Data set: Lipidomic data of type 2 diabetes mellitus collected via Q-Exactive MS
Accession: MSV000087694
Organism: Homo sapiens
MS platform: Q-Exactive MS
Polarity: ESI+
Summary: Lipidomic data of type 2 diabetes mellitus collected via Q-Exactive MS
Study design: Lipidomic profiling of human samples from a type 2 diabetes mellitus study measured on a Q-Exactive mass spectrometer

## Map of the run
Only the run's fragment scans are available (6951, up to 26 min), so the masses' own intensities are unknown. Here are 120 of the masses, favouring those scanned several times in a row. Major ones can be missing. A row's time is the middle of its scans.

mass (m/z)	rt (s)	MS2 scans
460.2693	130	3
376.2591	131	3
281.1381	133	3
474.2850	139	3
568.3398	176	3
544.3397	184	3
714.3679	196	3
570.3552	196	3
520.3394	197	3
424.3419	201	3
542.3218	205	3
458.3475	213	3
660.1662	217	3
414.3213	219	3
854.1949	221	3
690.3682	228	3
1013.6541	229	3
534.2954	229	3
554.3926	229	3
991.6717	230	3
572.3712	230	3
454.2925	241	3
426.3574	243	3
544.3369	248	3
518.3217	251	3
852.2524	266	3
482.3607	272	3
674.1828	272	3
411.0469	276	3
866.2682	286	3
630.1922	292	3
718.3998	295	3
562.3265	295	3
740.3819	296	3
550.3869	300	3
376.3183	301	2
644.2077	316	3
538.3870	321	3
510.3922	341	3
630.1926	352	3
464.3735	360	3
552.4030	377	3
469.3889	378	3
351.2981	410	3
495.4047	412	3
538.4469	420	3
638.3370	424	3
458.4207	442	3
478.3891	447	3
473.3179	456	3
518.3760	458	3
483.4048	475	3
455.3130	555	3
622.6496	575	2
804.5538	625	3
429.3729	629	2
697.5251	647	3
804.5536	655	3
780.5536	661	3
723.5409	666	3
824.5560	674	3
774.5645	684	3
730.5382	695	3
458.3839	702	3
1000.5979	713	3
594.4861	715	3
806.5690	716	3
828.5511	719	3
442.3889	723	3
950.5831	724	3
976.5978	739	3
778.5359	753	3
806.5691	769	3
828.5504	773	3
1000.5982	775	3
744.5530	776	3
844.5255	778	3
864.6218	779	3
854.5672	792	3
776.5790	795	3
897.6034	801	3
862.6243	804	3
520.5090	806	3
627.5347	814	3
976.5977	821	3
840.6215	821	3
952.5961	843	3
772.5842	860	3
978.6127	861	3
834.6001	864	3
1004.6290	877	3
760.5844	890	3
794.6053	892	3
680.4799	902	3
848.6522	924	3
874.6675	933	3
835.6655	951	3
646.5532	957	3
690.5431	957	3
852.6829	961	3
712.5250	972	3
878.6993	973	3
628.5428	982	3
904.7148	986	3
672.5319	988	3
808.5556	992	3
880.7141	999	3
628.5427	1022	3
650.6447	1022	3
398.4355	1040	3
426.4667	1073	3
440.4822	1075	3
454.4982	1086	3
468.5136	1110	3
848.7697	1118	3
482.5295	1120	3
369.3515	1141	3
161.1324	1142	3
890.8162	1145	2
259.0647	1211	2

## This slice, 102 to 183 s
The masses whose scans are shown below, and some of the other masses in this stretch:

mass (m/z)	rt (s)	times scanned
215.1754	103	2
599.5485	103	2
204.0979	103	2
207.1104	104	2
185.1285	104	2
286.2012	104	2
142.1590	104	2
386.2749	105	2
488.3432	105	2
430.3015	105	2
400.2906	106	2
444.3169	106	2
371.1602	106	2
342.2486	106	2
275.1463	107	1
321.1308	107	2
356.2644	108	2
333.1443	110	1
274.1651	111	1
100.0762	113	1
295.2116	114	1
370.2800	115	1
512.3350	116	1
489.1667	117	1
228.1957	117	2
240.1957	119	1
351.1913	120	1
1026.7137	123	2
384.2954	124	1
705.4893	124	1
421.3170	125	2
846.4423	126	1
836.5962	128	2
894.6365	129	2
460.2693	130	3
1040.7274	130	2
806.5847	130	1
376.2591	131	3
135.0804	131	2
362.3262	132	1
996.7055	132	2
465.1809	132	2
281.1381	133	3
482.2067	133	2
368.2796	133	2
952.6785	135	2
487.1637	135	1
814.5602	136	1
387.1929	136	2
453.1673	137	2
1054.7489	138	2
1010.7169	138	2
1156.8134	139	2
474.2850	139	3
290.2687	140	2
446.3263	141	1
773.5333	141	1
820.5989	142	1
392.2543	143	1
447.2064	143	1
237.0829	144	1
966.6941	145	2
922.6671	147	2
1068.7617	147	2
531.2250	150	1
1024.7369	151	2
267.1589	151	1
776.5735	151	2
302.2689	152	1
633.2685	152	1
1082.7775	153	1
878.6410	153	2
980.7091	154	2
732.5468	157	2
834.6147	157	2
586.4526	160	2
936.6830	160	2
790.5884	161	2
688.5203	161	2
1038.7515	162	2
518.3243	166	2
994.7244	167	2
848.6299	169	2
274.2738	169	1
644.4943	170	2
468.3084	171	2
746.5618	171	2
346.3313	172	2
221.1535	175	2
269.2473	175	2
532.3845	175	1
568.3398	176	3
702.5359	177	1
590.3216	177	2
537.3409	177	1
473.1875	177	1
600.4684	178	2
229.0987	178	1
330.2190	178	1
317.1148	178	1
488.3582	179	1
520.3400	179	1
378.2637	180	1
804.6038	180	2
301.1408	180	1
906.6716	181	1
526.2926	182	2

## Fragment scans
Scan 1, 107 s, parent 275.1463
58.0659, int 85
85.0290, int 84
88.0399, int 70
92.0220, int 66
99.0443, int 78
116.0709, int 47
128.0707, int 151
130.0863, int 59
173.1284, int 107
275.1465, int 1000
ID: Tentative composition C11H24NaO6+. This ion alone may not settle the call.

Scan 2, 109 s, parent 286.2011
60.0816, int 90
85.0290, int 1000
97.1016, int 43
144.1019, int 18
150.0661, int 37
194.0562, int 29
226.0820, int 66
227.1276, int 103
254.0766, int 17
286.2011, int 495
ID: Composition C15H28NO4+; not identified further.
Fragment ions:
  60.0816 C3H10N+
  85.0290 C4H5O2+
  97.1016 C7H13+ (loss of C8H15NO4)
  227.1276 C12H19O4+ (loss of C3H9N)
  286.2011 C15H28NO4+ (precursor)

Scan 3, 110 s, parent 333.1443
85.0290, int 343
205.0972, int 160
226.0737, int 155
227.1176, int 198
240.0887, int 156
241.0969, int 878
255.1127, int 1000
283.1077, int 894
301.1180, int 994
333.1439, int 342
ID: Ion C17H21N2O5+, likely [M+H]+ of C17H20N2O5; structure open.
Fragment ions:
  85.0290 C4H5O2+
  205.0972 C11H13N2O2+ (loss of C6H8O3)
  226.0737 C13H10N2O2+•
  255.1127 C15H15N2O2+ (loss of C2H6O3)
  283.1077 C16H15N2O3+
  333.1439 C17H21N2O5+ (precursor)

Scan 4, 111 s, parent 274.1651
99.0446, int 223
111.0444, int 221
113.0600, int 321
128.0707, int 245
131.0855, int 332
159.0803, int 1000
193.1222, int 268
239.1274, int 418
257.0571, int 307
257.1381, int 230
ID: Tentative composition C13H24NO5+.
Fragment ions:
  99.0446 C5H7O2+ (loss of C8H17NO3)
  111.0444 C6H7O2+ (loss of C7H17NO3)
  113.0600 C6H9O2+ (loss of C7H15NO3)
  131.0855 C10H11+
  159.0803 C11H11O+
  193.1222 C12H17O2+

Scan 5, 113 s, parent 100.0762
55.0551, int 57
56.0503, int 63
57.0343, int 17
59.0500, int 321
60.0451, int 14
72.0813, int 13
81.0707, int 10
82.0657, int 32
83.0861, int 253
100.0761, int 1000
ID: Composition C5H10NO+; not identified further.
Fragment ions:
  55.0551 C4H7+ (loss of CH3NO)
  56.0503 C3H6N+ (loss of C2H4O)
  57.0343 C3H5O+ (loss of C2H5N)
  59.0500 C3H7O+ (loss of C2H3N)
  60.0451 C2H6NO+ (loss of C3H4)
  72.0813 C4H10N+ (loss of CO)
  82.0657 C5H8N+ (loss of H2O)
  100.0761 C5H10NO+ (precursor)

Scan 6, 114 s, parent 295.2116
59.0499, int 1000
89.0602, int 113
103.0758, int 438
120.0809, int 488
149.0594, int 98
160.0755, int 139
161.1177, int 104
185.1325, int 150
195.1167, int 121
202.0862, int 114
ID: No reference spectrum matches. Formula: undetermined. By mass alone: 161.1177 C8H17O3+, 120.0809 C8H10N+, 103.0758 C5H11O2+, 89.0602 C4H9O2+.

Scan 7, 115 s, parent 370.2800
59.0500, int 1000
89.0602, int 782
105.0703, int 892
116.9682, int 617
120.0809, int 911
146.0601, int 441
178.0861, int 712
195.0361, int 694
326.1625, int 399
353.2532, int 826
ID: Composition C17H40NO7+; not identified further. Class: Organooxygen compounds.
Fragment ions:
  59.0500 C3H7O+
  89.0602 C4H9O2+
  105.0703 C8H9+

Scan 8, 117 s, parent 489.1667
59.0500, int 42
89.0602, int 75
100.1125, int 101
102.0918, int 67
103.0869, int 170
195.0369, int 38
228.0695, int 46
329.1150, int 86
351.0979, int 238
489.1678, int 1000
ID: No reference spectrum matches. Formula: undetermined. By mass alone: 103.0869 C4H11N2O+, 102.0918 C5H12NO+, 100.1125 C6H14N+, 89.0602 C4H9O2+.

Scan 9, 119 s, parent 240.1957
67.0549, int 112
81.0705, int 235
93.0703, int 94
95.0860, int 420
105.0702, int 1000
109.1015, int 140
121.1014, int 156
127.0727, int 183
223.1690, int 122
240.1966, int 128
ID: Composition C14H26NO2+; not identified further.
Fragment ions:
  67.0549 C5H7+ (loss of C9H19NO2)
  81.0705 C6H9+ (loss of C8H17NO2)
  93.0703 C7H9+ (loss of C7H17NO2)
  95.0860 C7H11+ (loss of C7H15NO2)
  105.0702 C8H9+
  109.1015 C8H13+ (loss of C6H13NO2)
  121.1014 C9H13+ (loss of C5H13NO2)
  223.1690 C14H23O2+ (loss of NH3)
  240.1966 C14H26NO2+ (precursor)

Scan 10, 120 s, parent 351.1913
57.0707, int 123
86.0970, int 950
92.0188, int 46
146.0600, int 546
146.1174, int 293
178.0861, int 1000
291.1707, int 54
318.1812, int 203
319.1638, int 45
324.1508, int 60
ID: Ion C18H27N2O5+, likely [M+H]+ of C18H26N2O5; structure open.
Fragment ions:
  57.0707 C4H9+
  86.0970 C5H12N+
  146.0600 C9H8NO+
  146.1174 C7H16NO2+
  178.0861 C10H12NO2+ (loss of C8H15NO3)
  291.1707 C16H23N2O3+ (loss of C2H4O2)

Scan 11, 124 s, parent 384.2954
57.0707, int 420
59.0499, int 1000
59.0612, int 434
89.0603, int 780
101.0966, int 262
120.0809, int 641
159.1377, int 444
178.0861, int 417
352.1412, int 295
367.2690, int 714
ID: Composition C18H42NO7+; not identified further. Class: Organooxygen compounds.
Fragment ions:
  57.0707 C4H9+
  59.0499 C3H7O+
  89.0603 C4H9O2+
  101.0966 C6H13O+
  159.1377 C9H19O2+
  367.2690 C18H39O7+ (loss of NH3)

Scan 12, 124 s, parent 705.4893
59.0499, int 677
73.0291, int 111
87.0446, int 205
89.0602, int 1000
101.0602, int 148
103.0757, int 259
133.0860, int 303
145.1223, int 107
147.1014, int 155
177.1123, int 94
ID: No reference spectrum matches. Formula: undetermined. By mass alone: 145.1223 C8H17O2+, 133.0860 C6H13O3+, 103.0757 C5H11O2+, 101.0602 C5H9O2+, 89.0602 C4H9O2+, 87.0446 C4H7O2+, 73.0291 C3H5O2+.

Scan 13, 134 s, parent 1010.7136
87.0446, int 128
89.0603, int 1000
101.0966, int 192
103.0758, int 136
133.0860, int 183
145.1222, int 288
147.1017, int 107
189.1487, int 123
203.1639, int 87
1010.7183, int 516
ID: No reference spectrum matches. Formula: undetermined. By mass alone: 147.1017 C7H15O3+, 133.0860 C6H13O3+, 103.0758 C5H11O2+, 101.0966 C6H13O+, 89.0603 C4H9O2+, 87.0446 C4H7O2+.

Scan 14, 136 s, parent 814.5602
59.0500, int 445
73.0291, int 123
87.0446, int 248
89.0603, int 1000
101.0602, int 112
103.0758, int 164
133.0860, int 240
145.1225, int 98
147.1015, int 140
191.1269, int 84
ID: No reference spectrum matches. Formula: undetermined. By mass alone: 147.1015 C7H15O3+, 145.1225 C8H17O2+, 133.0860 C6H13O3+, 103.0758 C5H11O2+, 101.0602 C5H9O2+, 89.0603 C4H9O2+, 87.0446 C4H7O2+, 73.0291 C3H5O2+.

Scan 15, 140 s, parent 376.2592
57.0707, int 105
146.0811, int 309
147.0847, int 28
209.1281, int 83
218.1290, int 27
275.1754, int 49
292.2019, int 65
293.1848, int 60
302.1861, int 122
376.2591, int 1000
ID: Ion C21H34N3O3+, likely [M+H]+ of C21H33N3O3; structure open. Class: Benzene and substituted derivatives.
Fragment ions:
  57.0707 C4H9+
  146.0811 C6H12NO3+
  209.1281 C11H17N2O2+ (loss of C10H17NO)
  218.1290 C12H16N3O+ (loss of C9H18O2)
  275.1754 C16H23N2O2+ (loss of C5H11NO)
  376.2591 C21H34N3O3+ (precursor)
Ranked candidates for C21H33N3O3 [M+H]+:
  CC(C)(C)C(=O)Nc1cc(NC(=O)C(C)(C)C)cc(NC(=O)C(C)(C)C)c1 (44%)
  CC(C)(C)C(=O)Nc1cccc(NC(=O)C(C)(C)C)c1NC(=O)C(C)(C)C (7%)
  N-[3,5-bis(2-methylbutanoylamino)phenyl]-2-methylbutanamide, CCC(C)C(=O)Nc1cc(NC(=O)C(C)CC)cc(NC(=O)C(C)CC)c1 (7%)
  CC(C)(C)C(=O)Nc1ccc(NC(=O)C(C)(C)C)c(NC(=O)C(C)(C)C)c1 (5%)
  CC(C)CC(=O)Nc1cc(NC(=O)C(C)(C)C)cc(NC(=O)C(C)(C)C)c1 (4%)
  not listed (33%)

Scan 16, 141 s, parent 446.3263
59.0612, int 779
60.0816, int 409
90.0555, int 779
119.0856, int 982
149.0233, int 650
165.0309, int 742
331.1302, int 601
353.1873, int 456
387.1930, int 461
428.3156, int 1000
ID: Composition C27H44NO4+; not identified further.

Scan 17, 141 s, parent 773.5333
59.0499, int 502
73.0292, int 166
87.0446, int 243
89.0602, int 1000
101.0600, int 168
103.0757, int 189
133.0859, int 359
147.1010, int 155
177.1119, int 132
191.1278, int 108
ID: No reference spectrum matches. Formula: undetermined. By mass alone: 133.0859 C6H13O3+, 103.0757 C5H11O2+, 101.0600 C5H9O2+, 89.0602 C4H9O2+, 87.0446 C4H7O2+.

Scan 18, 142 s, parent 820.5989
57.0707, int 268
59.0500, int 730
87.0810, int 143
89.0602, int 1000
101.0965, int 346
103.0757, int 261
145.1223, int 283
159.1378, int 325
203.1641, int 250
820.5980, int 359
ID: Tentative composition C40H86NO15+.
Fragment ions:
  57.0707 C4H9+
  59.0500 C3H7O+
  87.0810 C5H11O+
  89.0602 C4H9O2+
  101.0965 C6H13O+
  103.0757 C5H11O2+
  145.1223 C8H17O2+
  159.1378 C9H19O2+
  203.1641 C11H23O3+
  820.5980 C40H86NO15+ (precursor)

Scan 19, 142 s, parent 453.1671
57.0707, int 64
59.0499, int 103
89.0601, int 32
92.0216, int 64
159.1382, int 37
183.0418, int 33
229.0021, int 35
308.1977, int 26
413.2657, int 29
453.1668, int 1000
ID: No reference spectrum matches. Formula: undetermined. By mass alone: 159.1382 C9H19O2+, 89.0601 C4H9O2+.

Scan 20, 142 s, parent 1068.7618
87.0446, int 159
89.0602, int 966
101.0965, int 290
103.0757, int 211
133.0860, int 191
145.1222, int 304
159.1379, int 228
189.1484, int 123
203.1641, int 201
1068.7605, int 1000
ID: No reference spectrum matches. Formula: undetermined. By mass alone: 133.0860 C6H13O3+, 103.0757 C5H11O2+, 101.0965 C6H13O+, 89.0602 C4H9O2+, 87.0446 C4H7O2+.

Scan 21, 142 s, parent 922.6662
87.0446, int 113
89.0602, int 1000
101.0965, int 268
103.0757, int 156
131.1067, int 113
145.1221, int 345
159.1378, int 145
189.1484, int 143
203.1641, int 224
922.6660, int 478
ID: Tentative composition C45H96NO17+.
Fragment ions:
  87.0446 C4H7O2+
  89.0602 C4H9O2+
  101.0965 C6H13O+
  103.0757 C5H11O2+
  131.1067 C7H15O2+
  145.1221 C8H17O2+
  159.1378 C9H19O2+
  189.1484 C10H21O3+
  203.1641 C11H23O3+
  922.6660 C45H96NO17+ (precursor)

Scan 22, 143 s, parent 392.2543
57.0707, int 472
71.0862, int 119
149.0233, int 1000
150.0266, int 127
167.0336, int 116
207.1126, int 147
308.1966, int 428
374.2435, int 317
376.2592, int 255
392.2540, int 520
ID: Ion C21H34N3O4+, likely [M+H]+ of C21H33N3O4; structure open.
Fragment ions:
  57.0707 C4H9+
  71.0862 C5H11+
  149.0233 C8H5O3+
  167.0336 C8H7O4+
  207.1126 C11H15N2O2+ (loss of C10H19NO2)
  392.2540 C21H34N3O4+ (precursor)
Ranked candidates for C21H33N3O4 [M+H]+:
  CC(C)(C)C(=O)Nc1cc(NC(=O)C(C)(C)C)c(O)c(NC(=O)C(C)(C)C)c1 (in silico) (19%)
  not listed (81%)

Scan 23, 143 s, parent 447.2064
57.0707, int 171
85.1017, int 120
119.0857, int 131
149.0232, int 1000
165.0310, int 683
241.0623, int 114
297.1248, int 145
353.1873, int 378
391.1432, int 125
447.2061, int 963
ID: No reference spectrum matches. Formula: undetermined. By mass alone: 119.0857 C9H11+, 85.1017 C6H13+.

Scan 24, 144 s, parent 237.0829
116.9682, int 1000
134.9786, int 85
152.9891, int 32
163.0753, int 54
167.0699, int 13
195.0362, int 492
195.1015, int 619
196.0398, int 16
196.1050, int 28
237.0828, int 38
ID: Reads as inorganic or metal-containing ion.

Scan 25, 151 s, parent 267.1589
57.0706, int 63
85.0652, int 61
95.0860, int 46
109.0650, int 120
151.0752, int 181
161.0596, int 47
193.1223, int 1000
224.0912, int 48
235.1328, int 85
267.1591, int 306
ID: Ion C15H23O4+, likely [M+H]+ of C15H22O4; structure open.
Fragment ions:
  57.0706 C4H9+
  85.0652 C5H9O+ (loss of C10H14O3)
  95.0860 C7H11+ (loss of C8H12O4)
  109.0650 C7H9O+ (loss of C8H14O3)
  151.0752 C9H11O2+ (loss of C6H12O2)
  193.1223 C12H17O2+ (loss of C3H6O2)
  235.1328 C14H19O3+ (loss of CH4O)
  267.1591 C15H23O4+ (precursor)

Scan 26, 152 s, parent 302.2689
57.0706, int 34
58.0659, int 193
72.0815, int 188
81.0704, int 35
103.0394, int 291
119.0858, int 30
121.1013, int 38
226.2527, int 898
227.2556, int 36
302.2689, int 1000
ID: Ion C17H36NO3+, likely [M+H]+ of C17H35NO3; structure open.
Fragment ions:
  58.0659 C3H8N+
  72.0815 C4H10N+
  103.0394 C4H7O3+ (loss of C13H29N)
  121.1013 C9H13+
  226.2527 C15H32N+ (loss of C2H4O3)
  302.2689 C17H36NO3+ (precursor)

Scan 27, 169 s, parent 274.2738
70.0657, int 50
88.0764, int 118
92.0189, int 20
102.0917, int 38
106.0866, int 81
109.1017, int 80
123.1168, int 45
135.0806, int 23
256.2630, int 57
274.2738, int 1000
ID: Composition C16H36NO2+; not identified further. Class: Fatty Acyls.
Fragment ions:
  109.1017 C8H13+
  123.1168 C9H15+
  274.2738 C16H36NO2+ (precursor)

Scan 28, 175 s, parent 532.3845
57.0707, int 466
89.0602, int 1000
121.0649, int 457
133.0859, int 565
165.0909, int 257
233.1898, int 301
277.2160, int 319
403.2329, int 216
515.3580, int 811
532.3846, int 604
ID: Likely CC(C)(C)CC(C)(C)c1ccc(OCCOCCOCCOCCOCCOCCOCCO)cc1 (C28H50O8, [M+NH4]+). Class: Benzene and substituted derivatives.
Fragment ions:
  57.0707 C4H9+
  121.0649 C8H9O+
  165.0909 C10H13O2+
  233.1898 C16H25O+
  403.2329 C20H35O8+ (loss of C8H19N)
  515.3580 C28H51O8+ (loss of NH3)
  532.3846 C28H54NO8+ (precursor)
Ranked candidates for C28H50O8 [M+NH4]+:
  CC(C)(C)CC(C)(C)c1ccc(OCCOCCOCCOCCOCCOCCOCCO)cc1 (75%)
  not listed (25%)

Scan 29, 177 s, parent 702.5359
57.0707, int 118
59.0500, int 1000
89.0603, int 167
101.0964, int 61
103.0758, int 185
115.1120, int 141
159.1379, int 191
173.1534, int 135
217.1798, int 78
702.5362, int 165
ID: Ion C35H76NO12+, likely [M+NH4]+ of C35H72O12; structure open. Class: Organooxygen compounds.
Fragment ions:
  57.0707 C4H9+
  59.0500 C3H7O+
  89.0603 C4H9O2+
  101.0964 C6H13O+
  103.0758 C5H11O2+
  115.1120 C7H15O+
  159.1379 C9H19O2+
  173.1534 C10H21O2+
  217.1798 C12H25O3+
  702.5362 C35H76NO12+ (precursor)

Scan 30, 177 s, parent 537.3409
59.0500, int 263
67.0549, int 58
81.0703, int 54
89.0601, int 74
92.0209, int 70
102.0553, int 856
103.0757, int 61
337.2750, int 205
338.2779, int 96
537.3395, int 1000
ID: Comes out with scan 28, and the two masses fit one molecule, C28H50O8, as [M+NH4]+ there and [M+Na]+ here. Going by this scan only: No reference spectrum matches. Formula: undetermined. By mass alone: 103.0757 C5H11O2+, 102.0553 C4H8NO2+, 89.0601 C4H9O2+, 81.0703 C6H9+, 67.0549 C5H7+.

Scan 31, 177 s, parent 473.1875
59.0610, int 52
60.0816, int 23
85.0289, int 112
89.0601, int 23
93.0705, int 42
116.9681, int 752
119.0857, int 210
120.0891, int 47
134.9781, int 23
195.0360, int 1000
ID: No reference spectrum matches. Formula: undetermined. By mass alone: 119.0857 C9H11+, 85.0289 C4H5O2+, 59.0610 C2H7N2+.

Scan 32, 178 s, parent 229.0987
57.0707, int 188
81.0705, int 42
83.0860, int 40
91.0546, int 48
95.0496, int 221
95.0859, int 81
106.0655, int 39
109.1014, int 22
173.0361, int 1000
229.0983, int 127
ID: Ion C11H18O3P+, likely [M+H]+ of C11H17O3P; structure open. Class: Benzene and substituted derivatives.
Fragment ions:
  57.0707 C4H9+ (loss of C7H9O3P)
  81.0705 C6H9+ (loss of C5H9O3P)
  83.0860 C6H11+ (loss of C5H7O3P)
  91.0546 C7H7+ (loss of C4H11O3P)
  95.0859 C7H11+ (loss of C4H7O3P)
  173.0361 C7H10O3P+ (loss of C4H8)
  229.0983 C11H18O3P+ (precursor)
Ranked candidates for C11H17O3P [M+H]+:
  (4-tert-butylphenoxy)-methylphosphinic acid, CC(C)(C)c1ccc(OP(C)(=O)O)cc1 (10%)
  [butoxy(methyl)phosphoryl]oxybenzene, CCCCOP(C)(=O)Oc1ccccc1 (5%)
  not listed (85%)

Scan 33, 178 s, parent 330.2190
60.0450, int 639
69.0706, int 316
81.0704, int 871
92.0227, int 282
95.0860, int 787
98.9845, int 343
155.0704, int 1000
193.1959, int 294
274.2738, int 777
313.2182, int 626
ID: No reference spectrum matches. Tentative formulas, best first: C17H33NO3P+ 0.08. By mass alone: 95.0860 C7H11+, 81.0704 C6H9+, 69.0706 C5H9+, 60.0450 C2H6NO+.

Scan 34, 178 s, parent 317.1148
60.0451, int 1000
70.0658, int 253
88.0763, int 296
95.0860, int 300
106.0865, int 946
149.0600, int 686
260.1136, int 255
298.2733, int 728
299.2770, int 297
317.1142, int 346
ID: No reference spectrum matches. Formula: undetermined. By mass alone: 106.0865 C4H12NO2+, 95.0860 C7H11+, 88.0763 C4H10NO+, 70.0658 C4H8N+, 60.0451 C2H6NO+.

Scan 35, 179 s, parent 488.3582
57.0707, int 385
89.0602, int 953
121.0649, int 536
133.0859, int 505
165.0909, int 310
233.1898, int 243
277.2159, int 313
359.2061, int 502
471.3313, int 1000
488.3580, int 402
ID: Composition C26H50NO7+; not identified further.
Fragment ions:
  57.0707 C4H9+
  121.0649 C8H9O+
  165.0909 C10H13O2+
  233.1898 C16H25O+
  488.3580 C26H50NO7+ (precursor)

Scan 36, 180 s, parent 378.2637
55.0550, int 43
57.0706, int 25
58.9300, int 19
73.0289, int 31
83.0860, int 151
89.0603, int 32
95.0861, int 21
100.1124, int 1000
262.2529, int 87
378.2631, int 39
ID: Composition C22H36NO4+; not identified further.
Fragment ions:
  55.0550 C4H7+
  83.0860 C6H11+
  100.1124 C6H14N+
  262.2529 C18H32N+ (loss of C4H4O4)
  378.2631 C22H36NO4+ (precursor)

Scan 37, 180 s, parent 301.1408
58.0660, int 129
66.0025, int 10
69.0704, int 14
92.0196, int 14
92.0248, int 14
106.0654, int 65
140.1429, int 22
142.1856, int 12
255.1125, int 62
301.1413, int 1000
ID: Tentative composition C16H22NaO4+. May be an in-source fragment.

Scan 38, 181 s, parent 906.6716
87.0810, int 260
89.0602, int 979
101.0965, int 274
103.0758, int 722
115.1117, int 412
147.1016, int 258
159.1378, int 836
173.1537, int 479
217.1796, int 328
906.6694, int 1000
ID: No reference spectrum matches. Formula: undetermined. By mass alone: 147.1016 C7H15O3+, 115.1117 C7H15O+, 103.0758 C5H11O2+, 101.0965 C6H13O+, 89.0602 C4H9O2+, 87.0810 C5H11O+.

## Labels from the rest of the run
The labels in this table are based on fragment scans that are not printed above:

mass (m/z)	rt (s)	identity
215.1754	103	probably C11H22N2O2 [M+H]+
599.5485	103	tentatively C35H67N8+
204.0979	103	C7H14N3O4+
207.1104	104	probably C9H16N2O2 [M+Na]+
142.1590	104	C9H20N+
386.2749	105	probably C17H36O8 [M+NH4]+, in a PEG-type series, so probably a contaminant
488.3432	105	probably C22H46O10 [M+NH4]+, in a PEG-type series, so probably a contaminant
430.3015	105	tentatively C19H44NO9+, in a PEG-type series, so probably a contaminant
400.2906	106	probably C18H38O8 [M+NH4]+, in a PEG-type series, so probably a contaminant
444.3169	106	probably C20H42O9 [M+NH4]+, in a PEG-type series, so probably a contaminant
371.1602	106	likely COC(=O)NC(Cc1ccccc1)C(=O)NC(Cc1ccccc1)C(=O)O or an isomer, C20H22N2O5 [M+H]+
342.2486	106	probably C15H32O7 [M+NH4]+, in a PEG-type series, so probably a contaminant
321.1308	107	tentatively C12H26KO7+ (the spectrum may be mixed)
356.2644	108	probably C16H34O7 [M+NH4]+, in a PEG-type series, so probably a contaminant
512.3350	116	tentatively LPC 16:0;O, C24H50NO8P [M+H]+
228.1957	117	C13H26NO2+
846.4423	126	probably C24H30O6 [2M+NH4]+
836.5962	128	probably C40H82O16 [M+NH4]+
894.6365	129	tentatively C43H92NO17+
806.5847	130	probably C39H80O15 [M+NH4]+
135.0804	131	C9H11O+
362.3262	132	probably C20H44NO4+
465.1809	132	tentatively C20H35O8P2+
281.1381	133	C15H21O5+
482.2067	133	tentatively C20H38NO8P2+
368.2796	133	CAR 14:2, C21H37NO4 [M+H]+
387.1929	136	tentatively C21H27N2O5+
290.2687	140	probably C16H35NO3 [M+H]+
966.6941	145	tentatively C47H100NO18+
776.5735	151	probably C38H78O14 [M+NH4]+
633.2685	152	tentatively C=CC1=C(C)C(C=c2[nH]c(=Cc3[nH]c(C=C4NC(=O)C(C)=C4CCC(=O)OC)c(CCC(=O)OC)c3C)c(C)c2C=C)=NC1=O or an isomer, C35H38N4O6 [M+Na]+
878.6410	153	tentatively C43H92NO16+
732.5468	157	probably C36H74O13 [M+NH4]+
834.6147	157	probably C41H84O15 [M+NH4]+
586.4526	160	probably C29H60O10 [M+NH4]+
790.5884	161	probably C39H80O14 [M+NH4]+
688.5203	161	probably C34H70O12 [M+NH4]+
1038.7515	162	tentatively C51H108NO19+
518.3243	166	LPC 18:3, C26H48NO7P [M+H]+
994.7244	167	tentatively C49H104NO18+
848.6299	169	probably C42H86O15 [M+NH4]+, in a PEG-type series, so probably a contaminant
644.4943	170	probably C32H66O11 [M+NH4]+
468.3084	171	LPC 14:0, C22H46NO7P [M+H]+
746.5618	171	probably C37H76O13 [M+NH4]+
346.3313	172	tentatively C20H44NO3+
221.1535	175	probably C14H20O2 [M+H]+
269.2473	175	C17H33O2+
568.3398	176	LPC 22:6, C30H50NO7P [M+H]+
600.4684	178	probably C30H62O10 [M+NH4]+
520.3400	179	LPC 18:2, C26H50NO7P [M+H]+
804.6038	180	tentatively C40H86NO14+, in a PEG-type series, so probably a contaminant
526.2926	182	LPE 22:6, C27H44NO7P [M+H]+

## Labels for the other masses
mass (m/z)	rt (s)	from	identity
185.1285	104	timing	probably [M+H]+ of the molecule that gives 207.1104 (C9H16N2O2)
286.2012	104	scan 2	C15H28NO4+
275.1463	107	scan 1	tentatively C11H24NaO6+
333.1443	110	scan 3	probably C17H20N2O5 [M+H]+
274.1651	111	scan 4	tentatively C13H24NO5+
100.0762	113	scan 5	C5H10NO+
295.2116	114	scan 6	unknown
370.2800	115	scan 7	C17H40NO7+
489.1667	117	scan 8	unknown
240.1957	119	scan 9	C14H26NO2+
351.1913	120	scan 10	probably C18H26N2O5 [M+H]+
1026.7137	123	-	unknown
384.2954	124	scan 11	C18H42NO7+
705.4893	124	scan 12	unknown
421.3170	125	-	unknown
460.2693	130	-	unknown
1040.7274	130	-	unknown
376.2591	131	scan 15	probably C21H33N3O3 [M+H]+
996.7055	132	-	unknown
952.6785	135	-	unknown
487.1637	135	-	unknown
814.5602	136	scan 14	unknown
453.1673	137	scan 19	unknown
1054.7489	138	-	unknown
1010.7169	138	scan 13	unknown
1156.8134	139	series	probably an ethoxylated polymer, one of a series with steps of C2H4O
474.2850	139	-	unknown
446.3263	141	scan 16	probably C27H44NO4+
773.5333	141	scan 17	unknown
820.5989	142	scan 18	tentatively C40H86NO15+
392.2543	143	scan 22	probably C21H33N3O4 [M+H]+
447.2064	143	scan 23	unknown
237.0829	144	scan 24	probably an inorganic or metal-containing ion
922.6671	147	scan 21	tentatively C45H96NO17+
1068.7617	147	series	probably an ethoxylated polymer, one of a series with steps of C2H4O
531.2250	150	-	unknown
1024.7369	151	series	probably an ethoxylated polymer, one of a series with steps of C2H4O
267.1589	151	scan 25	probably C15H22O4 [M+H]+
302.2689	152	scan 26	probably C17H35NO3 [M+H]+
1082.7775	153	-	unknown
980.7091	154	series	probably an ethoxylated polymer, one of a series with steps of C2H4O
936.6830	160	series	probably an ethoxylated polymer, one of a series with steps of C2H4O
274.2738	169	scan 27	C16H36NO2+
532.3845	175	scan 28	likely CC(C)(C)CC(C)(C)c1ccc(OCCOCCOCCOCCOCCOCCOCCO)cc1, C28H50O8 [M+NH4]+, usually a lab contaminant
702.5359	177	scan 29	probably C35H72O12 [M+NH4]+
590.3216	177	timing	probably [M+Na]+ of the molecule that gives 568.3398 (LPC 22:6)
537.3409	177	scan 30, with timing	probably [M+Na]+ of the molecule that gives 532.3845 (C28H50O8), usually a lab contaminant
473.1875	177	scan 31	unknown
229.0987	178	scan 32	probably C11H17O3P [M+H]+
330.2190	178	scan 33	unknown
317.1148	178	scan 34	unknown
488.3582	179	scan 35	C26H50NO7+, in a PEG-type series, so probably a contaminant
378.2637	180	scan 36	C22H36NO4+
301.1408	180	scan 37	tentatively C16H22NaO4+
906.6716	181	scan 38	unknown

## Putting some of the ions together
- At 104 s, 2 masses probably come from one molecule, C9H16N2O2: 207.1104 [M+Na]+ and 185.1285 [M+H]+.
- At 175 s, 2 masses probably come from one molecule, likely CC(C)(C)CC(C)(C)c1ccc(OCCOCCOCCOCCOCCOCCOCCO)cc1 (C28H50O8), usually a lab contaminant: 532.3845 [M+NH4]+ and 537.3409 [M+Na]+.
- At 176 s, 2 masses probably come from one molecule, LPC 22:6 (C30H50NO7P): 568.3398 [M+H]+ and 590.3216 [M+Na]+.